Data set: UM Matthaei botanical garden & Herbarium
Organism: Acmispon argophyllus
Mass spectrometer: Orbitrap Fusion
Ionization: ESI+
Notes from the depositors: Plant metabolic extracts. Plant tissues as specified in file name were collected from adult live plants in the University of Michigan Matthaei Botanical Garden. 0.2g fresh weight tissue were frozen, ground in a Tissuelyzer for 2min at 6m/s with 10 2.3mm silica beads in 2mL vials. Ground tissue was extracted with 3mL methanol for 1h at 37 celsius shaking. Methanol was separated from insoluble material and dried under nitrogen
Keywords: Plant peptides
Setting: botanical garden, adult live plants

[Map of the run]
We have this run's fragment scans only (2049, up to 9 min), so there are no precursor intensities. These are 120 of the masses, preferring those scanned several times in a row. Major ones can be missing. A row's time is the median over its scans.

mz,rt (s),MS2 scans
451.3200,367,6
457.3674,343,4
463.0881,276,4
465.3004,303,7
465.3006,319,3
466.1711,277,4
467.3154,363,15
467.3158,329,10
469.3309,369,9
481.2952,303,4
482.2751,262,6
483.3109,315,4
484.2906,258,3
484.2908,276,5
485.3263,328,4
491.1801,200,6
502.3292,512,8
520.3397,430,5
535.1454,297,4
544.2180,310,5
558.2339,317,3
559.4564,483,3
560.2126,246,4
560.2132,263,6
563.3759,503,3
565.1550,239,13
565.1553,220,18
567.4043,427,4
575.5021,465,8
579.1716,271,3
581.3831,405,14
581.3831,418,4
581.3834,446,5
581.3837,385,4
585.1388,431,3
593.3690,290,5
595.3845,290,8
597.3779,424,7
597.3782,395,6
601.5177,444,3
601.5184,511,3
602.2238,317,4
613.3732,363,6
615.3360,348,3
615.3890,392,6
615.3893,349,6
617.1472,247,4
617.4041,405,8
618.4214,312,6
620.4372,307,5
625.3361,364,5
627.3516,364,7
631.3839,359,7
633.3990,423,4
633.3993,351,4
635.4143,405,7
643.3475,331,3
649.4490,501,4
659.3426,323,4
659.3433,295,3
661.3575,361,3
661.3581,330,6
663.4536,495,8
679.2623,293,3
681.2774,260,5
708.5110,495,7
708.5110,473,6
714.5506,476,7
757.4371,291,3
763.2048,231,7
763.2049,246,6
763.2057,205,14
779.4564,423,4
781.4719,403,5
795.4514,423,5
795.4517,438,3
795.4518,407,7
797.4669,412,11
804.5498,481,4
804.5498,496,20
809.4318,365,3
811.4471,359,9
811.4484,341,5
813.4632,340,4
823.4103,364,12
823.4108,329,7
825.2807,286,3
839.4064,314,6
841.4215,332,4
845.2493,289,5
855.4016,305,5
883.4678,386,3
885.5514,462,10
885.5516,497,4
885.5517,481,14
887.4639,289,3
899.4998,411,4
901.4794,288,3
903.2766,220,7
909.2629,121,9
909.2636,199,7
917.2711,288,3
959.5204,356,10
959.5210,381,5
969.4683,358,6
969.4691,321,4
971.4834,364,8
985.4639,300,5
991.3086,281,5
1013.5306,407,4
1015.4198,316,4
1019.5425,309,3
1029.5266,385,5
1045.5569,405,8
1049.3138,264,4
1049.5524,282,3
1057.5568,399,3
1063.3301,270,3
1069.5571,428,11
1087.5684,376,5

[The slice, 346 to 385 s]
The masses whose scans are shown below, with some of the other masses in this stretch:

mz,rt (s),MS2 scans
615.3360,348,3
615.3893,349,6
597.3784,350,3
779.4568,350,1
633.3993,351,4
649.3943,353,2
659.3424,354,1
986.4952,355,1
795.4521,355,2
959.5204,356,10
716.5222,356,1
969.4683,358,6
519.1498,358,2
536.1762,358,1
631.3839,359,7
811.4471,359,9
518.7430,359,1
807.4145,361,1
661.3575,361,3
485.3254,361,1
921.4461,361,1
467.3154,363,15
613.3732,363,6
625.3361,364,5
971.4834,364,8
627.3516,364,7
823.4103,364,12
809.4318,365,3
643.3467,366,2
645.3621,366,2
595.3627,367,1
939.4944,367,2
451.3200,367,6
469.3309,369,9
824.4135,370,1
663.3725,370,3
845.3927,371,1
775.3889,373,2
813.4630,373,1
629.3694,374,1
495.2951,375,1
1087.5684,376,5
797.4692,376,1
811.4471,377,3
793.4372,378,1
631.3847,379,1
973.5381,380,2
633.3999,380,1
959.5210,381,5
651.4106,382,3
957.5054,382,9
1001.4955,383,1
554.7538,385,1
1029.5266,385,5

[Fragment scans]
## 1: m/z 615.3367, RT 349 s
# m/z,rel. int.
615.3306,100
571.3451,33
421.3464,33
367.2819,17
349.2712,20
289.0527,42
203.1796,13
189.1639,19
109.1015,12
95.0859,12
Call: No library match. Candidate ion formulas, none certain: C29H52NaO12+ 0.10. By mass alone: 109.1015 C8H13+, 95.0859 C7H11+.

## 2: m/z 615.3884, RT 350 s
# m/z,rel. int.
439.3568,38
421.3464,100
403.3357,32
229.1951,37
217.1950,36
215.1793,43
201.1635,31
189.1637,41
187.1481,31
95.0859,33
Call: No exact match. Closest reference: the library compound, CC(=O)OCC1(C)C(OC(C)=O)CCC2(C)CC3CCC4=C(CC(=O)C5C4(C)CCC(OC(C)=O)C5(C)C)CC3(C)CC21 ([M+H]+ 599.3942), shifted by +15.9949 (+O). So [M+H]+ of C36H54O8. Probably an extra oxygen (hydroxylated or oxidized form); the site is not known. The formula is firmer than the structure.
Peaks:
  439.3568: C30H47O2+
  421.3464: C30H45O+
  229.1951: C17H25+
  217.1950: C16H25+
  215.1793: C16H23+
  201.1635: C15H21+
  189.1637: C14H21+
  187.1481: C14H19+
  95.0859: C7H11+

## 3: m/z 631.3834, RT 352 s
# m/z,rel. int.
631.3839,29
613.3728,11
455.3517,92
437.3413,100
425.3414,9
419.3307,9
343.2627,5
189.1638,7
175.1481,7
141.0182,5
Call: The ion is C36H55O9+. (p = 1.00).
Peaks:
  631.3839: precursor
  613.3728: C36H53O8+ (H2O lost)
  455.3517: C30H47O3+
  437.3413: C30H45O2+
  425.3414: C29H45O2+
  419.3307: C30H43O+
  343.2627: C23H35O2+
  189.1638: C14H21+
  175.1481: C13H19+
  141.0182: C6H5O4+

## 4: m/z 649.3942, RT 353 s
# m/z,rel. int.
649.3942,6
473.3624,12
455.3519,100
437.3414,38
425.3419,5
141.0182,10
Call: Likely formula C36H56O10 ([M+H]+, ion C36H57O10+). (p = 0.95).
Peaks:
  649.3942: precursor
  473.3624: C30H49O4+
  455.3519: C30H47O3+
  437.3414: C30H45O2+
  425.3419: C29H45O2+
  141.0182: C6H5O4+

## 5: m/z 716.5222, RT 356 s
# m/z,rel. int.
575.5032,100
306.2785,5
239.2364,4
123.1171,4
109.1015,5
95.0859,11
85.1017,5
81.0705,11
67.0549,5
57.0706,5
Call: Fragments are those of a phosphatidylethanolamine. Mass fits PE 34:2, C39H74NO8P, as [M+H]+. Only the total of carbons and double bonds is known.
Peaks:
  575.5032: C37H67O4+
  306.2785: C20H36NO+
  239.2364: C16H31O+
  123.1171: C9H15+
  109.1015: C8H13+
  95.0859: C7H11+
  85.1017: C6H13+
  81.0705: C6H9+
  67.0549: C5H7+
  57.0706: C4H9+

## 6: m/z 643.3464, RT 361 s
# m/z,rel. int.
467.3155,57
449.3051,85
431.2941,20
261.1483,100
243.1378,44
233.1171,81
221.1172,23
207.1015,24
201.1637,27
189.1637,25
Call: The ion is C36H51O10+. (p = 1.00).
Peaks:
  467.3155: C30H43O4+
  449.3051: C30H41O3+
  431.2941: C30H39O2+
  261.1483: C16H21O3+
  243.1378: C16H19O2+
  233.1171: C14H17O3+
  221.1172: C13H17O3+
  207.1015: C12H15O3+
  201.1637: C15H21+
  189.1637: C14H21+

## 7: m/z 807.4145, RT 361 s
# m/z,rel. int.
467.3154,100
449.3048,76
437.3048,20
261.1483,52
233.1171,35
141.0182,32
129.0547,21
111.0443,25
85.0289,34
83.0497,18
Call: Best ion formula, uncertain: C42H63O15+. (p = 0.60).
Peaks:
  467.3154: C30H43O4+
  449.3048: C30H41O3+
  437.3048: C29H41O3+
  261.1483: C16H21O3+
  233.1171: C14H17O3+
  141.0182: C6H5O4+
  129.0547: C6H9O3+
  111.0443: C6H7O2+
  85.0289: C4H5O2+
  83.0497: C5H7O+

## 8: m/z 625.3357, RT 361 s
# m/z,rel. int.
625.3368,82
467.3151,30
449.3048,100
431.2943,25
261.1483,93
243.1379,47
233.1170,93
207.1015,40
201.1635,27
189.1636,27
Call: Best ion formula, uncertain: C36H49O9+. (p = 0.79).
Peaks:
  625.3368: precursor
  467.3151: C30H43O4+
  449.3048: C30H41O3+
  431.2943: C30H39O2+
  261.1483: C16H21O3+
  243.1379: C16H19O2+
  233.1170: C14H17O3+
  207.1015: C12H15O3+
  201.1635: C15H21+
  189.1636: C14H21+

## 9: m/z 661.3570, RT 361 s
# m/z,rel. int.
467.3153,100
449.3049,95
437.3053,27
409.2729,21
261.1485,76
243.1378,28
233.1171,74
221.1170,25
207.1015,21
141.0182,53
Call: The ion is C36H53O11+. (p = 0.99).
Peaks:
  467.3153: C30H43O4+
  449.3049: C30H41O3+
  437.3053: C29H41O3+
  409.2729: C27H37O3+
  261.1485: C16H21O3+
  243.1378: C16H19O2+
  233.1171: C14H17O3+
  221.1170: C13H17O3+
  207.1015: C12H15O3+
  141.0182: C6H5O4+

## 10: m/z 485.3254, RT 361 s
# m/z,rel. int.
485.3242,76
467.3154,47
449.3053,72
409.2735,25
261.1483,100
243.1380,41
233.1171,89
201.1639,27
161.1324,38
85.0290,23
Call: The ion is C30H45O5+. (p = 1.00).
Peaks:
  485.3242: precursor
  467.3154: C30H43O4+ (H2O lost)
  449.3053: C30H41O3+ (2 H2O lost)
  409.2735: C27H37O3+ (C3H8O2 lost)
  261.1483: C16H21O3+
  243.1380: C16H19O2+
  233.1171: C14H17O3+
  201.1639: C15H21+
  161.1324: C12H17+
  85.0290: C4H5O2+

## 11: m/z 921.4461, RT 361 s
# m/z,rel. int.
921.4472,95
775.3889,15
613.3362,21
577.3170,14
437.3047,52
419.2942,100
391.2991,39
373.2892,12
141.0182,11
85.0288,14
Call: Likely formula C45H70O18 ([M+Na]+, ion C45H70NaO18+). This ion alone may not settle the call. (p = 0.74).
Peaks:
  921.4472: precursor
  775.3889: C39H60NaO14+
  577.3170: C33H46NaO7+
  373.2892: C28H37+
  141.0182: C6H5O4+
  85.0288: C4H5O2+

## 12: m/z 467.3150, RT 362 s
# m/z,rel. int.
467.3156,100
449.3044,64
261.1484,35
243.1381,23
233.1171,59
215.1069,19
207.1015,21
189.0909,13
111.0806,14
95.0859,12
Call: The ion is C30H43O4+. Possibly formed in the source. (p = 1.00).
Peaks:
  467.3156: precursor
  449.3044: C30H41O3+ (H2O lost)
  261.1484: C16H21O3+
  243.1381: C16H19O2+
  233.1171: C14H17O3+
  215.1069: C14H15O2+
  207.1015: C12H15O3+
  189.0909: C12H13O2+
  111.0806: C7H11O+
  95.0859: C7H11+

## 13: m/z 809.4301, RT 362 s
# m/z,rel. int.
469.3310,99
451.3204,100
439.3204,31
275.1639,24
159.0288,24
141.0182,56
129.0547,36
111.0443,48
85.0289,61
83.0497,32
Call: Likely formula C42H64O15 ([M+H]+, ion C42H65O15+). (p = 0.96).
Peaks:
  469.3310: C30H45O4+
  451.3204: C30H43O3+
  439.3204: C29H43O3+
  275.1639: C17H23O3+
  159.0288: C6H7O5+
  141.0182: C6H5O4+
  129.0547: C6H9O3+
  111.0443: C6H7O2+
  85.0289: C4H5O2+
  83.0497: C5H7O+

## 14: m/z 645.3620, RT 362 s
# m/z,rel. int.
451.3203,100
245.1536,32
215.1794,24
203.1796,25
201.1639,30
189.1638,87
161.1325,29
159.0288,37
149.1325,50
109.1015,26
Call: The ion is C36H53O10+. (p = 0.96).
Peaks:
  451.3203: C30H43O3+
  245.1536: C16H21O2+
  215.1794: C16H23+
  203.1796: C15H23+
  201.1639: C15H21+
  189.1638: C14H21+
  161.1325: C12H17+
  159.0288: C6H7O5+
  109.1015: C8H13+

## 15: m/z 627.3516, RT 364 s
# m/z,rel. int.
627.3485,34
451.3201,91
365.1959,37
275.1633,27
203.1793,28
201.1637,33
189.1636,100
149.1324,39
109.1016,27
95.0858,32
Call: The ion is C36H51O9+. (p = 0.99).
Peaks:
  627.3485: precursor
  451.3201: C30H43O3+
  365.1959: C20H29O6+
  275.1633: C17H23O3+
  203.1793: C15H23+
  201.1637: C15H21+
  189.1636: C14H21+
  109.1016: C8H13+
  95.0858: C7H11+

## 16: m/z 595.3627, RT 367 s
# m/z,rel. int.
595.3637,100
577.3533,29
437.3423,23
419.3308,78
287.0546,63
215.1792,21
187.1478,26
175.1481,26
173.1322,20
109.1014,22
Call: Best ion formula, uncertain: C36H51O7+. (p = 0.82).
Peaks:
  595.3637: precursor
  577.3533: C36H49O6+ (H2O lost)
  437.3423: C30H45O2+
  419.3308: C30H43O+
  287.0546: C15H11O6+
  215.1792: C16H23+
  187.1478: C14H19+
  175.1481: C13H19+
  173.1322: C13H17+
  109.1014: C8H13+

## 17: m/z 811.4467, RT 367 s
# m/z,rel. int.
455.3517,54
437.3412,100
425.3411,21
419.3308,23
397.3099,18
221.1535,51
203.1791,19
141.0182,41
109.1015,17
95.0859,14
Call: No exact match. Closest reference: (3beta,5xi,9xi)-3-{[2-O-(beta-D-Glucopyranosyl)-beta-D-glucopyranosyl]oxy}-23-hydroxyolean-12-en-28-oic acid, CC1(C)CCC2(C(=O)O)CCC3(C)C(=CCC4C5(C)CCC(OC6OC(CO)C(O)C(O)C6OC6OC(CO)C(O)C(O)C6O)C(C)(CO)C5CCC43C)C2C1 ([M+H]+ 797.4682), shifted by +13.9793 (+O -H2). That gives C42H66O15 ([M+H]+). Probably CH2 oxidized to a carbonyl; the site is not known. The scaffold is a hypothesis.
Peaks:
  455.3517: C30H47O3+
  437.3412: C30H45O2+
  425.3411: C29H45O2+
  397.3099: C27H41O2+
  221.1535: C14H21O2+
  203.1791: C15H23+
  141.0182: C6H5O4+
  109.1015: C8H13+
  95.0859: C7H11+

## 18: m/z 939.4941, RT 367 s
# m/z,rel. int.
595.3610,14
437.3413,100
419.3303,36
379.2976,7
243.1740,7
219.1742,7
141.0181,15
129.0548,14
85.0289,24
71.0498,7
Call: The ion is C48H75O18+. (p = 0.98).
Peaks:
  595.3610: C36H51O7+
  437.3413: C30H45O2+
  419.3303: C30H43O+
  243.1740: C17H23O+
  219.1742: C15H23O+
  141.0181: C6H5O4+
  129.0548: C6H9O3+
  85.0289: C4H5O2+
  71.0498: C4H7O+

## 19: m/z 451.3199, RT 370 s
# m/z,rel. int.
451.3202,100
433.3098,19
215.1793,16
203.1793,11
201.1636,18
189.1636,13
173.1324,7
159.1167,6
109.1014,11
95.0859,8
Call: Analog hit: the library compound | CC(=CCCC(C)C1CCC2(C)C3=CCC4C(C)(C)C(=O)CCC4(C)C3CCC12C)C(=O)O | [M+H]+ | delta -4.0313 | -H4. That gives C30H42O3 ([M+H]+). The link is tentative.
Peaks:
  451.3202: precursor
  433.3098: C30H41O2+ (H2O lost)
  215.1793: C16H23+
  203.1793: C15H23+
  201.1636: C15H21+
  189.1636: C14H21+
  173.1324: C13H17+
  159.1167: C12H15+
  109.1014: C8H13+
  95.0859: C7H11+

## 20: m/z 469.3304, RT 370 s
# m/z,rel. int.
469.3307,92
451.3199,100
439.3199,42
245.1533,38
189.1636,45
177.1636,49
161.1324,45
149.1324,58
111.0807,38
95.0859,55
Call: The ion is C30H45O4+. (p = 1.00). Class: Prenol lipids. Possibly formed in the source.
Peaks:
  469.3307: precursor
  451.3199: C30H43O3+ (H2O lost)
  439.3199: C29H43O3+ (CH2O lost)
  245.1533: C16H21O2+
  189.1636: C14H21+
  177.1636: C13H21+
  161.1324: C12H17+
  111.0807: C7H11O+
  95.0859: C7H11+

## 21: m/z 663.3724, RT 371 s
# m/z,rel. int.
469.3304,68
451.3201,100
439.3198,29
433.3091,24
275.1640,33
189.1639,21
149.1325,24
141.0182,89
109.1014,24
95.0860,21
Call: Likely formula C36H54O11 ([M+H]+, ion C36H55O11+). (p = 0.92).
Peaks:
  469.3304: C30H45O4+
  451.3201: C30H43O3+
  439.3198: C29H43O3+
  433.3091: C30H41O2+
  275.1640: C17H23O3+
  189.1639: C14H21+
  141.0182: C6H5O4+
  109.1014: C8H13+
  95.0860: C7H11+
Ranked candidates for C36H54O11 [M+H]+:
  CC1(C(=O)O)CC(=O)C2(C)CCC3(C)C(=CCC4C5(C)CCC(OC6OC(C(=O)O)C(O)C(O)C6O)C(C)(CO)C5CCC43C)C2C1, p=0.11
  none of these, p=0.89

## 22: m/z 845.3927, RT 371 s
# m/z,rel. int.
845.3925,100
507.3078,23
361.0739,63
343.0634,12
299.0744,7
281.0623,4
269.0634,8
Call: Likely formula C42H62O16 ([M+Na]+, ion C42H62NaO16+). (p = 0.98).
Peaks:
  845.3925: precursor
  507.3078: C30H44NaO5+
  361.0739: C12H18NaO11+
  343.0634: C12H16NaO10+
  299.0744: C11H16NaO8+
  281.0623: C11H14NaO7+
  269.0634: C10H14NaO7+
Ranked candidates for C42H62O16 [M+Na]+:
  CC1=CCC(C(C)C2CCC3(C)C4CCC5C(C)(C(=O)O)C(OC6OC(C(=O)O)C(O)C(O)C6OC6OC(CO)C(O)C(O)C6O)CCC56CC46CCC23C)OC1=O, p=0.09
  Abrusoside d, CC1=CCC(C(C)C2CCC3(C)C4CCC5C(C)(C(=O)O)C(OC6OC(CO)C(O)C(O)C6OC6OC(C(=O)O)C(O)C(O)C6O)CCC56CC46CCC23C)OC1=O, p=0.04
  none of these, p=0.87

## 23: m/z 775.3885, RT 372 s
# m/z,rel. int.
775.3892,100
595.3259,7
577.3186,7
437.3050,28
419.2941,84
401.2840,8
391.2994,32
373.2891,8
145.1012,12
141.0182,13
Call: Best ion formula, uncertain: C41H59O14+. (p = 0.81).
Peaks:
  775.3892: precursor
  595.3259: C35H47O8+
  577.3186: C35H45O7+
  437.3050: C29H41O3+
  419.2941: C29H39O2+
  401.2840: C29H37O+
  391.2994: C28H39O+
  373.2891: C28H37+
  145.1012: C11H13+
  141.0182: C6H5O4+

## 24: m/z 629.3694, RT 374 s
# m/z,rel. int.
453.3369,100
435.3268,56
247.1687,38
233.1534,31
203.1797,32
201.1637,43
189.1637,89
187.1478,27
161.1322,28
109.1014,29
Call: The ion is C36H53O9+. (p = 0.97).
Peaks:
  453.3369: C30H45O3+
  435.3268: C30H43O2+
  247.1687: C16H23O2+
  233.1534: C15H21O2+
  203.1797: C15H23+
  201.1637: C15H21+
  189.1637: C14H21+
  187.1478: C14H19+
  161.1322: C12H17+
  109.1014: C8H13+

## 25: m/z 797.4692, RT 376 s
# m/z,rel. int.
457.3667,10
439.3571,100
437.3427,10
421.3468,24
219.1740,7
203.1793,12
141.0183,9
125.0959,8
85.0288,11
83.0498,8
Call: Likely formula C42H68O14 ([M+H]+, ion C42H69O14+). (p = 0.93). Class: Prenol lipids.
Peaks:
  457.3667: C30H49O3+
  439.3571: C30H47O2+
  437.3427: C30H45O2+
  421.3468: C30H45O+
  219.1740: C15H23O+
  203.1793: C15H23+
  141.0183: C6H5O4+
  125.0959: C8H13O+
  85.0288: C4H5O2+
  83.0498: C5H7O+

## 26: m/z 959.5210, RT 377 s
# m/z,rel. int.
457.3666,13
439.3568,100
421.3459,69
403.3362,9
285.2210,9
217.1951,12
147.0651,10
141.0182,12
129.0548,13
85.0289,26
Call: Likely formula C48H78O19 ([M+H]+, ion C48H79O19+). (p = 0.97).
Peaks:
  457.3666: C30H49O3+
  439.3568: C30H47O2+
  421.3459: C30H45O+
  403.3362: C30H43+
  285.2210: C20H29O+
  217.1951: C16H25+
  147.0651: C6H11O4+
  141.0182: C6H5O4+
  129.0548: C6H9O3+
  85.0289: C4H5O2+
Ranked candidates for C48H78O19 [M+H]+:
  CC1OC(OC2C(OC3C(OC4CCC5(C)C(CCC6(C)C5CC=C5C7CC(C)(CO)CC(O)C7(C)CCC56C)C4(C)CO)OC(C(=O)O)C(O)C3O)OC(CO)C(O)C2O)C(O)C(O)C1O, p=0.20
  soyasaponin A3, CC1OC(OC2C(OC3C(OC4CCC5(C)C(CCC6(C)C5CC=C5C7CC(C)(C)C(O)C(O)C7(C)CCC56C)C4(C)CO)OC(C(=O)O)C(O)C3O)OC(CO)C(O)C2O)C(O)C(O)C1O, p=0.10
  none of these, p=0.70

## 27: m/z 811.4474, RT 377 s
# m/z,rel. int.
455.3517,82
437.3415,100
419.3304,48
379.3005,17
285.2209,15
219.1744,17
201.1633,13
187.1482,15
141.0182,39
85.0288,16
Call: Likely formula C42H66O15 ([M+H]+, ion C42H67O15+). (p = 0.80).
Peaks:
  455.3517: C30H47O3+
  437.3415: C30H45O2+
  419.3304: C30H43O+
  379.3005: C27H39O+
  285.2209: C20H29O+
  219.1744: C15H23O+
  201.1633: C15H21+
  187.1482: C14H19+
  141.0182: C6H5O4+
  85.0288: C4H5O2+
Ranked candidates for C42H66O15 [M+H]+:
  Azukisaponin III, CC1(C(=O)O)CCC2(C)CCC3(C)C(=CCC4C5(C)CCC(OC6OC(C(=O)O)C(O)C(O)C6OC6OC(CO)C(O)C(O)C6O)C(C)(CO)C5CCC43C)C2C1, p=0.12
  none of these, p=0.88

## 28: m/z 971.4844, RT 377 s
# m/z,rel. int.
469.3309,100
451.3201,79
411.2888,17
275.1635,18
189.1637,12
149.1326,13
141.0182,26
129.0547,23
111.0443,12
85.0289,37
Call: [M+H]+ of C48H74O20; a weak lead is CC1OC(OC2C(OC3C(OC4CCC5(C)C(CCC6(C)C5CC=C5C7CC(C)(C(=O)O)CC(=O)C7(C)CCC56C)C4(C)CO)OC(C(=O)O)C(O)C3O)OC(CO)C(O)C2O)C(O)C(O)C1O or something close to it. (p = 0.51).
Peaks:
  469.3309: C30H45O4+
  451.3201: C30H43O3+
  411.2888: C27H39O3+
  275.1635: C17H23O3+
  189.1637: C14H21+
  141.0182: C6H5O4+
  129.0547: C6H9O3+
  111.0443: C6H7O2+
  85.0289: C4H5O2+

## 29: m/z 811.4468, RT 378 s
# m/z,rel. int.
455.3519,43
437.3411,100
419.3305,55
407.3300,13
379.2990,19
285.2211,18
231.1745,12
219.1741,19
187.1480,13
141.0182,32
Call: Likely formula C42H66O15 ([M+H]+, ion C42H67O15+). (p = 0.79).
Peaks:
  455.3519: C30H47O3+
  437.3411: C30H45O2+
  419.3305: C30H43O+
  407.3300: C29H43O+
  379.2990: C27H39O+
  285.2211: C20H29O+
  231.1745: C16H23O+
  219.1741: C15H23O+
  187.1480: C14H19+
  141.0182: C6H5O4+
Ranked candidates for C42H66O15 [M+H]+:
  Azukisaponin III, CC1(C(=O)O)CCC2(C)CCC3(C)C(=CCC4C5(C)CCC(OC6OC(C(=O)O)C(O)C(O)C6OC6OC(CO)C(O)C(O)C6O)C(C)(CO)C5CCC43C)C2C1, p=0.12
  none of these, p=0.88

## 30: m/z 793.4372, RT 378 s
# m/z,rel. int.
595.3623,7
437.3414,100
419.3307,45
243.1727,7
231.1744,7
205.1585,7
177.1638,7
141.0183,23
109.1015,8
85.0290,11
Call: Appears at about the same time as scan 27, and the two masses fit one molecule, C42H66O15, as [M+H]+ there and [M+H-H2O]+ here. So this ion is probably C42H65O14+.
Peaks:
  595.3623: C36H51O7+
  437.3414: C30H45O2+
  419.3307: C30H43O+
  231.1744: C16H23O+
  205.1585: C14H21O+
  177.1638: C13H21+
  141.0183: C6H5O4+
  109.1015: C8H13+
  85.0290: C4H5O2+

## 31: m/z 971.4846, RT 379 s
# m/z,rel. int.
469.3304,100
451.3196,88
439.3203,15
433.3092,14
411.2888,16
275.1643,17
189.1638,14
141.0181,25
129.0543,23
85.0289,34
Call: [M+H]+ of C48H74O20; a weak lead is CC1OC(OC2C(OC3C(OC4CCC5(C)C(CCC6(C)C5CC=C5C7CC(C)(C(=O)O)CC(=O)C7(C)CCC56C)C4(C)CO)OC(C(=O)O)C(O)C3O)OC(CO)C(O)C2O)C(O)C(O)C1O or something close to it. (p = 0.51).
Peaks:
  469.3304: C30H45O4+
  451.3196: C30H43O3+
  439.3203: C29H43O3+
  433.3092: C30H41O2+
  411.2888: C27H39O3+
  275.1643: C17H23O3+
  189.1638: C14H21+
  141.0181: C6H5O4+
  129.0543: C6H9O3+
  85.0289: C4H5O2+

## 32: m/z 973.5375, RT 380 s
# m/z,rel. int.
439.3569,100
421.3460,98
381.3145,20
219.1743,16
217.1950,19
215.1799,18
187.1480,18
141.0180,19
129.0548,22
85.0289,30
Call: Likely formula C49H80O19 ([M+H]+, ion C49H81O19+). (p = 0.99).
Peaks:
  439.3569: C30H47O2+
  421.3460: C30H45O+
  381.3145: C27H41O+
  219.1743: C15H23O+
  217.1950: C16H25+
  215.1799: C16H23+
  187.1480: C14H19+
  141.0180: C6H5O4+
  129.0548: C6H9O3+
  85.0289: C4H5O2+

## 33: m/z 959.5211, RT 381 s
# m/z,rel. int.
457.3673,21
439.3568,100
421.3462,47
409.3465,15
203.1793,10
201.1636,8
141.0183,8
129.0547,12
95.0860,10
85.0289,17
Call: Likely formula C48H78O19 ([M+H]+, ion C48H79O19+). (p = 0.97).
Peaks:
  457.3673: C30H49O3+
  439.3568: C30H47O2+
  421.3462: C30H45O+
  409.3465: C29H45O+
  203.1793: C15H23+
  201.1636: C15H21+
  141.0183: C6H5O4+
  129.0547: C6H9O3+
  95.0860: C7H11+
  85.0289: C4H5O2+
Ranked candidates for C48H78O19 [M+H]+:
  CC1OC(OC2C(OC3C(OC4CCC5(C)C(CCC6(C)C5CC=C5C7CC(C)(CO)CC(O)C7(C)CCC56C)C4(C)CO)OC(C(=O)O)C(O)C3O)OC(CO)C(O)C2O)C(O)C(O)C1O, p=0.20
  soyasaponin A3, CC1OC(OC2C(OC3C(OC4CCC5(C)C(CCC6(C)C5CC=C5C7CC(C)(C)C(O)C(O)C7(C)CCC56C)C4(C)CO)OC(C(=O)O)C(O)C3O)OC(CO)C(O)C2O)C(O)C(O)C1O, p=0.10
  none of these, p=0.70

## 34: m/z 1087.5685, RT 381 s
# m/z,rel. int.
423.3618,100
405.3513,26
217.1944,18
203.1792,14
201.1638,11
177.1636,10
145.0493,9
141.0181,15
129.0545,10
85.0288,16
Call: Likely formula C54H88O23 ([M+H-H2O]+, ion C54H87O22+). (p = 0.90).
Peaks:
  423.3618: C30H47O+
  405.3513: C30H45+
  217.1944: C16H25+
  203.1792: C15H23+
  201.1638: C15H21+
  177.1636: C13H21+
  145.0493: C6H9O4+
  141.0181: C6H5O4+
  129.0545: C6H9O3+
  85.0288: C4H5O2+
Ranked candidates for C54H88O23 [M+H-H2O]+:
  Primulic acid, CC1OC(OC2C(OC3CCC4(C)C(CCC5(C)C4CC=C4C6CC(C)(C)CCC6(CO)C(O)CC45C)C3(C)C)OC(C(=O)O)C(OC3OC(COC4OC(CO)C(O)C(O)C4O)C(O)C(O)C3O)C2O)C(O)C(O)C1O, p=0.20
  none of these, p=0.80

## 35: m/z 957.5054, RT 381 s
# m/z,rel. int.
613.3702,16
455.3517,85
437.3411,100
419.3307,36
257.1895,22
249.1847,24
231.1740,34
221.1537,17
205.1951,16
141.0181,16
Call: [M+H]+ of C48H76O19; a weak lead is CC1OC(OC2C(OC3C(OC4CCC5(C)C(CCC6(C)C5CC=C5C7CC(C)(C)CC(O)C7(C=O)CCC56C)C4(C)CO)OC(C(=O)O)C(O)C3O)OC(CO)C(O)C2O)C(O)C(O)C1O or something close to it. (p = 0.51).
Peaks:
  455.3517: C30H47O3+
  437.3411: C30H45O2+
  419.3307: C30H43O+
  257.1895: C18H25O+
  249.1847: C16H25O2+
  231.1740: C16H23O+
  221.1537: C14H21O2+
  205.1951: C15H25+
  141.0181: C6H5O4+

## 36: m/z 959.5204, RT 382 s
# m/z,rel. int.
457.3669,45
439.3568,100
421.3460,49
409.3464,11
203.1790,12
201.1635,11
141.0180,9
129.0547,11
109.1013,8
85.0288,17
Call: Likely formula C48H78O19 ([M+H]+, ion C48H79O19+). (p = 0.97).
Peaks:
  457.3669: C30H49O3+
  439.3568: C30H47O2+
  421.3460: C30H45O+
  409.3464: C29H45O+
  203.1790: C15H23+
  201.1635: C15H21+
  141.0180: C6H5O4+
  129.0547: C6H9O3+
  109.1013: C8H13+
  85.0288: C4H5O2+
Ranked candidates for C48H78O19 [M+H]+:
  CC1OC(OC2C(OC3C(OC4CCC5(C)C(CCC6(C)C5CC=C5C7CC(C)(CO)CC(O)C7(C)CCC56C)C4(C)CO)OC(C(=O)O)C(O)C3O)OC(CO)C(O)C2O)C(O)C(O)C1O, p=0.20
  soyasaponin A3, CC1OC(OC2C(OC3C(OC4CCC5(C)C(CCC6(C)C5CC=C5C7CC(C)(C)C(O)C(O)C7(C)CCC56C)C4(C)CO)OC(C(=O)O)C(O)C3O)OC(CO)C(O)C2O)C(O)C(O)C1O, p=0.10
  none of these, p=0.70

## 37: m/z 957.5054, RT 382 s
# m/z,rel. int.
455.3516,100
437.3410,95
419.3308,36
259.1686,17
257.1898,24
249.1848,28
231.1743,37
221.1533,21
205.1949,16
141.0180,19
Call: [M+H]+ of C48H76O19; a weak lead is CC1OC(OC2C(OC3C(OC4CCC5(C)C(CCC6(C)C5CC=C5C7CC(C)(C)CC(O)C7(C=O)CCC56C)C4(C)CO)OC(C(=O)O)C(O)C3O)OC(CO)C(O)C2O)C(O)C(O)C1O or something close to it. (p = 0.51).
Peaks:
  455.3516: C30H47O3+
  437.3410: C30H45O2+
  419.3308: C30H43O+
  259.1686: C17H23O2+
  257.1898: C18H25O+
  249.1848: C16H25O2+
  231.1743: C16H23O+
  221.1533: C14H21O2+
  205.1949: C15H25+
  141.0180: C6H5O4+

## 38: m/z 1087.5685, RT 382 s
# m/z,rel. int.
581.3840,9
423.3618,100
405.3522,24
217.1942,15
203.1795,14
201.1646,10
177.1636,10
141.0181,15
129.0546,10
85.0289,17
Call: Likely formula C54H88O23 ([M+H-H2O]+, ion C54H87O22+). (p = 0.90).
Peaks:
  423.3618: C30H47O+
  405.3522: C30H45+
  217.1942: C16H25+
  203.1795: C15H23+
  201.1646: C15H21+
  177.1636: C13H21+
  141.0181: C6H5O4+
  129.0546: C6H9O3+
  85.0289: C4H5O2+
Ranked candidates for C54H88O23 [M+H-H2O]+:
  Primulic acid, CC1OC(OC2C(OC3CCC4(C)C(CCC5(C)C4CC=C4C6CC(C)(C)CCC6(CO)C(O)CC45C)C3(C)C)OC(C(=O)O)C(OC3OC(COC4OC(CO)C(O)C(O)C4O)C(O)C(O)C3O)C2O)C(O)C(O)C1O, p=0.20
  none of these, p=0.80

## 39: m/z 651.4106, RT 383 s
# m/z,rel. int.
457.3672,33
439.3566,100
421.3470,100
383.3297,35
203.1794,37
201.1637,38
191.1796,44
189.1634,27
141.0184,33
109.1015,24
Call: [M+H]+ of C36H58O10; a weak lead is soyasapogenol A 3-O-beta-glucuronide, CC1(C)CC2C3=CCC4C5(C)CCC(OC6OC(C(=O)O)C(O)C(O)C6O)C(C)(CO)C5CCC4(C)C3(C)CCC2(C)C(O)C1O or something close to it. (p = 0.51).
Peaks:
  457.3672: C30H49O3+
  439.3566: C30H47O2+
  421.3470: C30H45O+
  383.3297: C27H43O+
  203.1794: C15H23+
  201.1637: C15H21+
  191.1796: C14H23+
  189.1634: C14H21+
  141.0184: C6H5O4+
  109.1015: C8H13+
Ranked candidates for C36H58O10 [M+H]+:
  soyasapogenol A 3-O-beta-glucuronide, CC1(C)CC2C3=CCC4C5(C)CCC(OC6OC(C(=O)O)C(O)C(O)C6O)C(C)(CO)C5CCC4(C)C3(C)CCC2(C)C(O)C1O, p=0.28
  none of these, p=0.72

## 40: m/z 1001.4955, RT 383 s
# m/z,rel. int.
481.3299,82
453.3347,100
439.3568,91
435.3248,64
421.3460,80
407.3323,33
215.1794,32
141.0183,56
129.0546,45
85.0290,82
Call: Best ion formula, uncertain: C49H77O21+. (p = 0.58).
Peaks:
  481.3299: C31H45O4+
  453.3347: C30H45O3+
  439.3568: C30H47O2+
  435.3248: C30H43O2+
  421.3460: C30H45O+
  407.3323: C29H43O+
  215.1794: C16H23+
  141.0183: C6H5O4+
  129.0546: C6H9O3+
  85.0290: C4H5O2+
Ranked candidates for C49H76O21 [M+H]+:
  COC(=O)C1OC(OC2C(O)COC(OC3CCC4(C)C(CCC5(C)C4CC=C4C6CC(C)(C(=O)OC)CCC6(C(=O)OC6OC(CO)C(O)C(O)C6O)CCC45C)C3(C)CO)C2O)C(O)C(O)C1O, p=0.14
  COC(=O)C1(C)CCC2(C(=O)OC3OC(CO)C(O)C(O)C3O)CCC3(C)C(=CCC4C5(C)CCC(OC6OC(C(=O)O)C(O)C(OC7OC(C)C(O)C(O)C7O)C6O)C(C)(CO)C5CCC43C)C2C1, p=0.06
  none of these, p=0.80

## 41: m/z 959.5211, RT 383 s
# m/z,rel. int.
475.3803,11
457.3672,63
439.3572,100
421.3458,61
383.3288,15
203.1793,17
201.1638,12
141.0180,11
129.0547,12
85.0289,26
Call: Likely formula C48H78O19 ([M+H]+, ion C48H79O19+). (p = 0.97).
Peaks:
  475.3803: C30H51O4+
  457.3672: C30H49O3+
  439.3572: C30H47O2+
  421.3458: C30H45O+
  203.1793: C15H23+
  201.1638: C15H21+
  141.0180: C6H5O4+
  129.0547: C6H9O3+
  85.0289: C4H5O2+
Ranked candidates for C48H78O19 [M+H]+:
  CC1OC(OC2C(OC3C(OC4CCC5(C)C(CCC6(C)C5CC=C5C7CC(C)(CO)CC(O)C7(C)CCC56C)C4(C)CO)OC(C(=O)O)C(O)C3O)OC(CO)C(O)C2O)C(O)C(O)C1O, p=0.20
  soyasaponin A3, CC1OC(OC2C(OC3C(OC4CCC5(C)C(CCC6(C)C5CC=C5C7CC(C)(C)C(O)C(O)C7(C)CCC56C)C4(C)CO)OC(C(=O)O)C(O)C3O)OC(CO)C(O)C2O)C(O)C(O)C1O, p=0.10
  none of these, p=0.70

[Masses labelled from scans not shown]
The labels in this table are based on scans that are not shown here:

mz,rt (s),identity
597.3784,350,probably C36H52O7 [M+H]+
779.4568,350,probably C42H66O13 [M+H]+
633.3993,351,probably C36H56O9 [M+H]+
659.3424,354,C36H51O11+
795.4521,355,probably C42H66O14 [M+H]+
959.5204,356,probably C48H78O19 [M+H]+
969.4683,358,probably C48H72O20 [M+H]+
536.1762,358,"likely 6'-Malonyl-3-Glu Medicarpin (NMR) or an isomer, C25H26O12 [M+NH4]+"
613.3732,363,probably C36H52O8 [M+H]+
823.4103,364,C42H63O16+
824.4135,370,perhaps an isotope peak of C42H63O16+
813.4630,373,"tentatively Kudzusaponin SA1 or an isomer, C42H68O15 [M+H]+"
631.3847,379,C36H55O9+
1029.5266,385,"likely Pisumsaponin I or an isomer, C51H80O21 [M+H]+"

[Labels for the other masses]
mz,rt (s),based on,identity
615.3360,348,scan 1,not assigned
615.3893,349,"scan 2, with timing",probably [M+H-H2O]+ of the molecule that gives 633.3993 (C36H56O9)
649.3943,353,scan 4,probably C36H56O10 [M+H]+
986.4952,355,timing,probably [M+NH4]+ of the molecule that gives 969.4683 (C48H72O20)
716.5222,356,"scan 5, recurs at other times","PE 34:2, C39H74NO8P [M+H]+ (perhaps background, or a peak's tail)"
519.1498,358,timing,probably [M+H]+ of the molecule that gives 536.1762 (likely 6'-Malonyl-3-Glu Medicarpin (NMR) or an isomer)
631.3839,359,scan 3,C36H55O9+
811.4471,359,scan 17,probably C42H66O15 [M+H]+
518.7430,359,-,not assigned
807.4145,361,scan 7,tentatively C42H63O15+
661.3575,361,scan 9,C36H53O11+
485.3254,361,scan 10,C30H45O5+
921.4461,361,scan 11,probably C45H70O18 [M+Na]+
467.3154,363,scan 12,C30H43O4+
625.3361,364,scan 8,tentatively C36H49O9+
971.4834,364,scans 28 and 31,"tentatively CC1OC(OC2C(OC3C(OC4CCC5(C)C(CCC6(C)C5CC=C5C7CC(C)(C(=O)O)CC(=O)C7(C)CCC56C)C4(C)CO)OC(C(=O)O)C(O)C3O)OC(CO)C(O)C2O)C(O)C(O)C1O or an isomer, C48H74O20 [M+H]+"
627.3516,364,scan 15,C36H51O9+
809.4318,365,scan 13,probably C42H64O15 [M+H]+
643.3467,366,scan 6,C36H51O10+
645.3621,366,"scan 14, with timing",probably [M+H-H2O]+ of the molecule that gives 663.3725 (C36H54O11)
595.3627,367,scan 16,tentatively C36H51O7+
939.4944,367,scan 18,C48H75O18+
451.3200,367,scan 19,probably C30H42O3 [M+H]+
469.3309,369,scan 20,C30H45O4+
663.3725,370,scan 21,probably C36H54O11 [M+H]+
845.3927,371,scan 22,probably C42H62O16 [M+Na]+
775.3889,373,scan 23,tentatively C41H59O14+
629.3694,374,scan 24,C36H53O9+
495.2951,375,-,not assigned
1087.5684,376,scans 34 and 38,probably C54H88O23 [M+H-H2O]+
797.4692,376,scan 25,probably C42H68O14 [M+H]+
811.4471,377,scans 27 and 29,probably C42H66O15 [M+H]+
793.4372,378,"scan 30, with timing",probably [M+H-H2O]+ of the molecule that gives 811.4471 (C42H66O15)
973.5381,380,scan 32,probably C49H80O19 [M+H]+
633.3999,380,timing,probably [M+H-H2O]+ of the molecule that gives 651.4106 (tentatively soyasapogenol A 3-O-beta-glucuronide or an isomer)
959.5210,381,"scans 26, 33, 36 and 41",probably C48H78O19 [M+H]+
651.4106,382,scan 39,"tentatively soyasapogenol A 3-O-beta-glucuronide or an isomer, C36H58O10 [M+H]+"
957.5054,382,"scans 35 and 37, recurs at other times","tentatively CC1OC(OC2C(OC3C(OC4CCC5(C)C(CCC6(C)C5CC=C5C7CC(C)(C)CC(O)C7(C=O)CCC56C)C4(C)CO)OC(C(=O)O)C(O)C3O)OC(CO)C(O)C2O)C(O)C(O)C1O or an isomer, C48H76O19 [M+H]+ (perhaps background, or a peak's tail)"
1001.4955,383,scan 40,tentatively C49H77O21+
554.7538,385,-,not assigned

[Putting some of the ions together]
- At 351 s, 2 masses probably come from one molecule, C36H56O9: 633.3993 [M+H]+ and 615.3893 [M+H-H2O]+.
- At 358 s, 2 masses probably come from one molecule, C48H72O20: 969.4683 [M+H]+ and 986.4952 [M+NH4]+.
- At 358 s, 2 masses probably come from one molecule, likely 6'-Malonyl-3-Glu Medicarpin (NMR) or an isomer (C25H26O12): 536.1762 [M+NH4]+ and 519.1498 [M+H]+.
- At 370 s, 2 masses probably come from one molecule, C36H54O11: 663.3725 [M+H]+ and 645.3621 [M+H-H2O]+.
- At 377 s, 2 masses probably come from one molecule, C42H66O15: 811.4471 [M+H]+ and 793.4372 [M+H-H2O]+.
- At 382 s, 2 masses probably come from one molecule, tentatively soyasapogenol A 3-O-beta-glucuronide or an isomer (C36H58O10): 651.4106 [M+H]+ and 633.3999 [M+H-H2O]+.